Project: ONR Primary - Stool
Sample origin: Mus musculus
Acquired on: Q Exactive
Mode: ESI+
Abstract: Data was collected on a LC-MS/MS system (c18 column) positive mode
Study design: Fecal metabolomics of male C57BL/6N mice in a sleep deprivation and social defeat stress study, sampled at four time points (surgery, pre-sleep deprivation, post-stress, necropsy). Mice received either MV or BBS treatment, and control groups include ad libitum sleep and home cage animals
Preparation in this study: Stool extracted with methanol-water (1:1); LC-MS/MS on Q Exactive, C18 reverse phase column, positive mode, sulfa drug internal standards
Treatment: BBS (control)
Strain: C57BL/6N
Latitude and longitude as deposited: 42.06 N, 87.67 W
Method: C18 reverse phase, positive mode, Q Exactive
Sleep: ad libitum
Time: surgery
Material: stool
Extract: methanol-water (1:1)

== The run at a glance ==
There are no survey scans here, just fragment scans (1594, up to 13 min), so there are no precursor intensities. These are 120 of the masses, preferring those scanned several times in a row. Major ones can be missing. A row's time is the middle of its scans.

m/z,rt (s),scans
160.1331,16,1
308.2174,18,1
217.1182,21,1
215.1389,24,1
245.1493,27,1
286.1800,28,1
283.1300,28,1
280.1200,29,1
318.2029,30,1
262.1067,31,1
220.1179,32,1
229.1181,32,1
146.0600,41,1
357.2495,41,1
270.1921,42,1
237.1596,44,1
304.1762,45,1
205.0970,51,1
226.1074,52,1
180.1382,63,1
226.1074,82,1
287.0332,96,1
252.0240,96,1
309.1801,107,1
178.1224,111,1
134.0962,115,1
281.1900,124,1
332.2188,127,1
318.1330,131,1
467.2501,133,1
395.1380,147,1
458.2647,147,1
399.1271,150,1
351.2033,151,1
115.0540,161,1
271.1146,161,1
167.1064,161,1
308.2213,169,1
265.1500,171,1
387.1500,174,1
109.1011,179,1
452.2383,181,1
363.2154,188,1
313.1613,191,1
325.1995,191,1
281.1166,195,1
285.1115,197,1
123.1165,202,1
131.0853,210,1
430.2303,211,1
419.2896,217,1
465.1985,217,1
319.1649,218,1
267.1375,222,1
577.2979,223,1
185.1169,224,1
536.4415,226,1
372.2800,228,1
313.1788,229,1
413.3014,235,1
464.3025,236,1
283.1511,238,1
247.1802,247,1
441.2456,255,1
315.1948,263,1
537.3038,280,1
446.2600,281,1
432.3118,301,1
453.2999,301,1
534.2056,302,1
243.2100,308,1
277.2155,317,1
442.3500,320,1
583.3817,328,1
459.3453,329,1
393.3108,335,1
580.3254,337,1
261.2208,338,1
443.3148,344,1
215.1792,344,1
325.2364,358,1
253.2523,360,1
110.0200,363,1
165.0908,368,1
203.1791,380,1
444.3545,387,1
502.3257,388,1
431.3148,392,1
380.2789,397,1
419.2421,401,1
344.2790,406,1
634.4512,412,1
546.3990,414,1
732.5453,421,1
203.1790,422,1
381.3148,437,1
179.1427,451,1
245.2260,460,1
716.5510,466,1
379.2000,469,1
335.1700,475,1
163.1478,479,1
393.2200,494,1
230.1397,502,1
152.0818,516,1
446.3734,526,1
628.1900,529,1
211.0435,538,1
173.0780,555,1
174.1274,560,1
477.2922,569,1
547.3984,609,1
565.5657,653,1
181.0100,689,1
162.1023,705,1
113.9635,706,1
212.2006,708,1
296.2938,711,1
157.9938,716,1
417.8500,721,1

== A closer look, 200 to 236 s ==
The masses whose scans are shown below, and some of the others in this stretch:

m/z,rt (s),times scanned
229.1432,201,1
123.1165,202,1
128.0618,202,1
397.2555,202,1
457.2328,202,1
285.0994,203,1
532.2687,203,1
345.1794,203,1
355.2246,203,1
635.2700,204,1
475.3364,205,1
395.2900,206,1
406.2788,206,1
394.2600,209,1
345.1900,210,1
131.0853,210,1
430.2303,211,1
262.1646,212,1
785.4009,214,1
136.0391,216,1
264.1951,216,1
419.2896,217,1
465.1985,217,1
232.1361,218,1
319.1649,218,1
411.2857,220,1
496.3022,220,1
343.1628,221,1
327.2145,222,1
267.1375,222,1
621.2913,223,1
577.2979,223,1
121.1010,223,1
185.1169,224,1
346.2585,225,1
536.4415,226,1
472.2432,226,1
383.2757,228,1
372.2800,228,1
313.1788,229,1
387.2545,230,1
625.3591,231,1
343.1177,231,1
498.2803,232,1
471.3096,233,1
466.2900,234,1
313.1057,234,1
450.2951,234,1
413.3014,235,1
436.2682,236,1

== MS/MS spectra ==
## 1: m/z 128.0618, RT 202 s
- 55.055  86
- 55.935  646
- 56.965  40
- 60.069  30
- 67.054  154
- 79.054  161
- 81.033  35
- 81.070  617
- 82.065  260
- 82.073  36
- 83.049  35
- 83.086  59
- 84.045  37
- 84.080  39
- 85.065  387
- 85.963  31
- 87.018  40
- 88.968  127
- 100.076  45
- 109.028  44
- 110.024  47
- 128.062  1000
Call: By mass alone: 79.054 C6H7+, 67.054 C5H7+. No formula scored well. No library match.

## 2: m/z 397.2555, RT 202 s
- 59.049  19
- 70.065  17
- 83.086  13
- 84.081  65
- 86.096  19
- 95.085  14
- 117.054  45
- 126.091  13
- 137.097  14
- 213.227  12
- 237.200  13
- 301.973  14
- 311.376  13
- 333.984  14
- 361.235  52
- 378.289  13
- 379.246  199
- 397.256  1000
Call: Neutral losses: H2O to 379.246, 2 H2O to 361.235. By mass alone: 117.054 C5H9O3+, 95.085 C7H11+, 86.096 C5H12N+, 84.081 C5H10N+, 83.086 C6H11+, 70.065 C4H8N+, 59.049 C3H7O+. No formula scored well. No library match.

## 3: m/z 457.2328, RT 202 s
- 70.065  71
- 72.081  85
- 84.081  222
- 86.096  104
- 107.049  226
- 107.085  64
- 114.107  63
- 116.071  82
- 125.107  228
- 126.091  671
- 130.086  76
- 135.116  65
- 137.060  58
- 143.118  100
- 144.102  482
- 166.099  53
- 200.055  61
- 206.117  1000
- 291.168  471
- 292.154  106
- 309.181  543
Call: Tentative formulas, best first: C25H33N2O6+ 0.57. Assuming C25H33N2O6+: peaks explained: 309.181 C16H25N2O4+, 292.154 C16H22NO4+, 206.117 C12H16NO2+, 200.055 C8H10NO5+, 144.102 C7H14NO2+, 143.118 C7H15N2O+, 137.060 C8H9O2+, 135.116 C10H15+, 130.086 C6H12NO2+, 126.091 C7H12NO+, 125.107 C7H13N2+, 116.071 C5H10NO2+, 107.085 C8H11+, 107.049 C7H7O+, 86.096 C5H12N+, 84.081 C5H10N+, 72.081 C4H10N+, 70.065 C4H8N+. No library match.

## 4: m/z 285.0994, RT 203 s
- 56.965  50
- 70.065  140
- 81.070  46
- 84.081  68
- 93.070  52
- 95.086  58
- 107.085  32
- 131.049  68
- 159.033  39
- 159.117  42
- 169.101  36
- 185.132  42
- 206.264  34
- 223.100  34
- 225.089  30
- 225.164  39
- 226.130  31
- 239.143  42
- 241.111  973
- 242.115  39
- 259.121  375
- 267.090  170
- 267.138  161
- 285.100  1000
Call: Neutral losses: CO2 to 241.111. By mass alone: 95.086 C7H11+, 93.070 C7H9+, 84.081 C5H10N+, 70.065 C4H8N+. No formula scored well. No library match.

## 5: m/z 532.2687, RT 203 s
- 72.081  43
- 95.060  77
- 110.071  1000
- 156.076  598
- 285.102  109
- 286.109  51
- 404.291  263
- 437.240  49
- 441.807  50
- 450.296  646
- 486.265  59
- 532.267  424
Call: By mass alone: 156.076 C6H10N3O2+, 110.071 C5H8N3+, 95.060 C5H7N2+. Tentative formulas, best first: C24H42N3O8S+ 0.14. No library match.

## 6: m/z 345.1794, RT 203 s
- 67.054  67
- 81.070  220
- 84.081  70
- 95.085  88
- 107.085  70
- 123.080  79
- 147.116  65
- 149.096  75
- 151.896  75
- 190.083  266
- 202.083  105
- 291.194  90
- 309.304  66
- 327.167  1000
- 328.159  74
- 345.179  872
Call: Best ion formula, uncertain: C19H25N2O4+. This scan alone may not settle the call.

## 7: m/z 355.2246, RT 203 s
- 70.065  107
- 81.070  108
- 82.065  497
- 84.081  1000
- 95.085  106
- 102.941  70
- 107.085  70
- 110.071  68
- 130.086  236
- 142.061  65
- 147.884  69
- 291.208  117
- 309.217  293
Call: Neutral losses: CH2O2 + H2O to 291.208. By mass alone: 130.086 C6H12NO2+, 110.071 C5H8N3+, 107.085 C8H11+, 95.085 C7H11+, 84.081 C5H10N+, 82.065 C5H8N+, 81.070 C6H9+, 70.065 C4H8N+. No formula scored well. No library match.

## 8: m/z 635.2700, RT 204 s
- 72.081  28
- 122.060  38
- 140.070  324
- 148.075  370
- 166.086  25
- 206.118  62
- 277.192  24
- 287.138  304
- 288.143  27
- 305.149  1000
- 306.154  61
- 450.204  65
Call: Likely formula C33H38N4O9 ([M+H]+, ion C33H39N4O9+). This scan alone may not settle the call.
Peak assignments:
- 140.070 = C7H10NO2+
- 148.075 = C9H10NO+
- 206.118 = C12H16NO2+
- 287.138 = C16H19N2O3+
- 305.149 = C16H21N2O4+

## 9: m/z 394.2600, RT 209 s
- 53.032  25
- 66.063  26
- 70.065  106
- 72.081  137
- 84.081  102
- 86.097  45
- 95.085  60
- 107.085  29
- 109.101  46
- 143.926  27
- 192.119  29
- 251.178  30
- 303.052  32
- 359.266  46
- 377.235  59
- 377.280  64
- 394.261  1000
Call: Neutral losses: NH3 to 377.235. By mass alone: 109.101 C8H13+, 107.085 C8H11+, 95.085 C7H11+, 86.097 C5H12N+, 84.081 C5H10N+, 72.081 C4H10N+, 70.065 C4H8N+. Tentative formulas, best first: C19H40NO5S+ 0.14. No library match.

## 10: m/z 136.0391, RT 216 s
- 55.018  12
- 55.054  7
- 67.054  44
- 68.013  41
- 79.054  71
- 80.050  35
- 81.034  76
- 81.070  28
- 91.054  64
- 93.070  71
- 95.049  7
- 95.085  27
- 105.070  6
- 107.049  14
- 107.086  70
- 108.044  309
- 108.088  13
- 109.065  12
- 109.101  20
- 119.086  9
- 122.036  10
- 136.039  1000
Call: Ion formula C7H6NO2+; adduct and structure open.
Peak assignments:
- 68.013 = C3H2NO+
- 80.050 = C5H6N+
- 81.034 = C5H5O+
- 108.044 = C6H6NO+
- 136.039 = C7H6NO2+ (precursor)

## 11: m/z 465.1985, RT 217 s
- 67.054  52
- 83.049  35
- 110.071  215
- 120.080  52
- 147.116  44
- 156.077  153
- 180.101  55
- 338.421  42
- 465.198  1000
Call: Likely formula C24H30N2O6 ([M+Na]+, ion C24H30N2NaO6+). Another ion of the same compound would help confirm this.
Peak assignments:
- 67.054 = C5H7+
- 83.049 = C5H7O+
- 120.080 = C8H10N+
- 147.116 = C11H15+
- 180.101 = C10H14NO2+
- 465.198 = C24H30N2NaO6+ (precursor)

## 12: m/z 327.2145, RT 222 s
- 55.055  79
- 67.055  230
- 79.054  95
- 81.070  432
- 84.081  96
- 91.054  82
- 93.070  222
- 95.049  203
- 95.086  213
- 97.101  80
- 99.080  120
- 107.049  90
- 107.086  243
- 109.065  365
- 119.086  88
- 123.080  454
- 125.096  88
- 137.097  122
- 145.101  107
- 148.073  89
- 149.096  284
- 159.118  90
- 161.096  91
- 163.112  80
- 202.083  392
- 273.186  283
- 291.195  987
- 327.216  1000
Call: Ion formula C18H31O5+; adduct and structure open.
Peak assignments:
- 55.055 = C4H7+
- 67.055 = C5H7+
- 79.054 = C6H7+
- 81.070 = C6H9+
- 91.054 = C7H7+
- 93.070 = C7H9+
- 95.049 = C6H7O+
- 95.086 = C7H11+
- 97.101 = C7H13+
- 99.080 = C6H11O+
- 107.049 = C7H7O+
- 107.086 = C8H11+
- 109.065 = C7H9O+
- 119.086 = C9H11+
- 123.080 = C8H11O+
- 125.096 = C8H13O+
- 137.097 = C9H13O+
- 145.101 = C11H13+
- 149.096 = C10H13O+
- 161.096 = C11H13O+
- 163.112 = C11H15O+
- 291.195 = C18H27O3+
- 327.216 = C18H31O5+ (precursor)

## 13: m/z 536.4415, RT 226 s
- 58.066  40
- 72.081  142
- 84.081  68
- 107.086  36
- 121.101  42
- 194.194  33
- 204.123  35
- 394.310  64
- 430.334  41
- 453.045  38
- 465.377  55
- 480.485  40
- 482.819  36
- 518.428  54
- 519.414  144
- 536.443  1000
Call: Ion formula C31H58N3O4+; adduct and structure open.
Peak assignments:
- 58.066 = C3H8N+
- 72.081 = C4H10N+
- 84.081 = C5H10N+
- 107.086 = C8H11+
- 121.101 = C9H13+
- 204.123 = C9H18NO4+
- 519.414 = C31H55N2O4+
- 536.443 = C31H58N3O4+ (precursor)

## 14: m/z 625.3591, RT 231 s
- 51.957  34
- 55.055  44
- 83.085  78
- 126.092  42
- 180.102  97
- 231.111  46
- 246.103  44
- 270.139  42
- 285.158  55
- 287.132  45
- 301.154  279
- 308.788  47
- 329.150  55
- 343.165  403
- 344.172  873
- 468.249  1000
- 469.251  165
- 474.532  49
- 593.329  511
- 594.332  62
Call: Likely formula C34H48N4O7 ([M+H]+, ion C34H49N4O7+).
Peak assignments:
- 55.055 = C4H7+
- 83.085 = C6H11+
- 180.102 = C10H14NO2+
- 246.103 = C16H12N3+
- 301.154 = C17H21N2O3+
- 329.150 = C18H21N2O4+
- 343.165 = C19H23N2O4+
- 344.172 = C19H24N2O4+•
- 468.249 = C26H34N3O5+

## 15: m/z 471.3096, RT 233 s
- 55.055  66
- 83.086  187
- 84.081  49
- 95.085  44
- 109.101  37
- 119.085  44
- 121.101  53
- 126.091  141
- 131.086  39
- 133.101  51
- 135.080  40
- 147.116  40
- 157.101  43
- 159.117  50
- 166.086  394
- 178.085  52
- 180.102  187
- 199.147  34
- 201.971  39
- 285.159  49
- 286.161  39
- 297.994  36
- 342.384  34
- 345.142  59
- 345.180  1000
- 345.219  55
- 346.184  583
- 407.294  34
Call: Best ion formula, uncertain: C29H43O5+. This scan alone may not settle the call. Much of the strong signal is not assigned to this ion.

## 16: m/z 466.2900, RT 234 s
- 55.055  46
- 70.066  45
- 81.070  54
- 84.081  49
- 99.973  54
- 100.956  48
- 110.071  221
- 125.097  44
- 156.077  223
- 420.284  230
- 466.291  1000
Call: Neutral losses: CH2O2 to 420.284. Tentative formulas, best first: C24H40N3O6+ 0.88. If right, neutral C24H39N3O6, [M+H]+. Assuming C24H40N3O6+: assigned product ions: 420.284 C23H38N3O4+, 156.077 C6H10N3O2+, 125.097 C8H13O+, 110.071 C5H8N3+, 84.081 C5H10N+, 81.070 C6H9+, 70.066 C4H8N+, 55.055 C4H7+. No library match.

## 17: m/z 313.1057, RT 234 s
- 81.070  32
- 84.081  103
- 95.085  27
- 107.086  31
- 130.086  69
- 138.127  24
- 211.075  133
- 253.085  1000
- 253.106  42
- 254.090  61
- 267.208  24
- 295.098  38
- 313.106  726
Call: Neutral losses: C2H4O2 to 253.085. By mass alone: 84.081 C5H10N+. No formula scored well. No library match.

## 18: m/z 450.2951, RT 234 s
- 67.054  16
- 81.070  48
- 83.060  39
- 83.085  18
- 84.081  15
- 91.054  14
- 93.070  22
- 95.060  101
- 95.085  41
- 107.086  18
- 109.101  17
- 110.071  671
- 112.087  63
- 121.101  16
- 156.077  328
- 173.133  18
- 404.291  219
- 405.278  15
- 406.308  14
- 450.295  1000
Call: Likely formula C24H39N3O5 ([M+H]+, ion C24H40N3O5+).
Peak assignments:
- 81.070 = C6H9+
- 83.060 = C4H7N2+
- 95.060 = C5H7N2+
- 95.085 = C7H11+
- 110.071 = C5H8N3+
- 112.087 = C5H10N3+
- 156.077 = C6H10N3O2+
- 404.291 = C23H38N3O3+
- 450.295 = C24H40N3O5+ (precursor)

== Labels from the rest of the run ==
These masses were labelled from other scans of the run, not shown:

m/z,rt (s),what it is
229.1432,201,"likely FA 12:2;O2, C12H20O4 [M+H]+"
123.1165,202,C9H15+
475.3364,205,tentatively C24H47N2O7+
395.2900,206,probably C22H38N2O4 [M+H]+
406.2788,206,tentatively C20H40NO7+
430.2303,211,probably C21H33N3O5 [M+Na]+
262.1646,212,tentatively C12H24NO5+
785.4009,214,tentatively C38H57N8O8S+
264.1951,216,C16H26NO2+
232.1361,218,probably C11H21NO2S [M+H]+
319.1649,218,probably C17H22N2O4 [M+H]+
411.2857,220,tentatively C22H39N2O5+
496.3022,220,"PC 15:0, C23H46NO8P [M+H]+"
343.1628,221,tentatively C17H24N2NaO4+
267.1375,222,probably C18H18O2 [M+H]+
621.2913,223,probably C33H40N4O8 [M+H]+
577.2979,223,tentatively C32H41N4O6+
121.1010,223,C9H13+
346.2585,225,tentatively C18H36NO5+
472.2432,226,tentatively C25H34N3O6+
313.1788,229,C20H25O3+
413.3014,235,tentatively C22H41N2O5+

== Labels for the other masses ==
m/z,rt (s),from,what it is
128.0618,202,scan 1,unknown
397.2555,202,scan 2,unknown
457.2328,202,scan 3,unknown
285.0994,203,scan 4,unknown
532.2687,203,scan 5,unknown
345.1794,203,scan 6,tentatively C19H25N2O4+
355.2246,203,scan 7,unknown
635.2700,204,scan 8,probably C33H38N4O9 [M+H]+
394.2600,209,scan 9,unknown
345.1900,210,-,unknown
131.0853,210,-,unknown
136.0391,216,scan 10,C7H6NO2+
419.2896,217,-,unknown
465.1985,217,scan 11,probably C24H30N2O6 [M+Na]+
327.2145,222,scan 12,C18H31O5+
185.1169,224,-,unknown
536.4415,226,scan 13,C31H58N3O4+
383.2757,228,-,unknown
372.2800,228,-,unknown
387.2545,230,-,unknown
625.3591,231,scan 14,probably C34H48N4O7 [M+H]+
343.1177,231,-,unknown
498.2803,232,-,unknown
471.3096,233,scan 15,tentatively C29H43O5+ (the spectrum may be mixed)
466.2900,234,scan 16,unknown
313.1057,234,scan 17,unknown
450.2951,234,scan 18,probably C24H39N3O5 [M+H]+
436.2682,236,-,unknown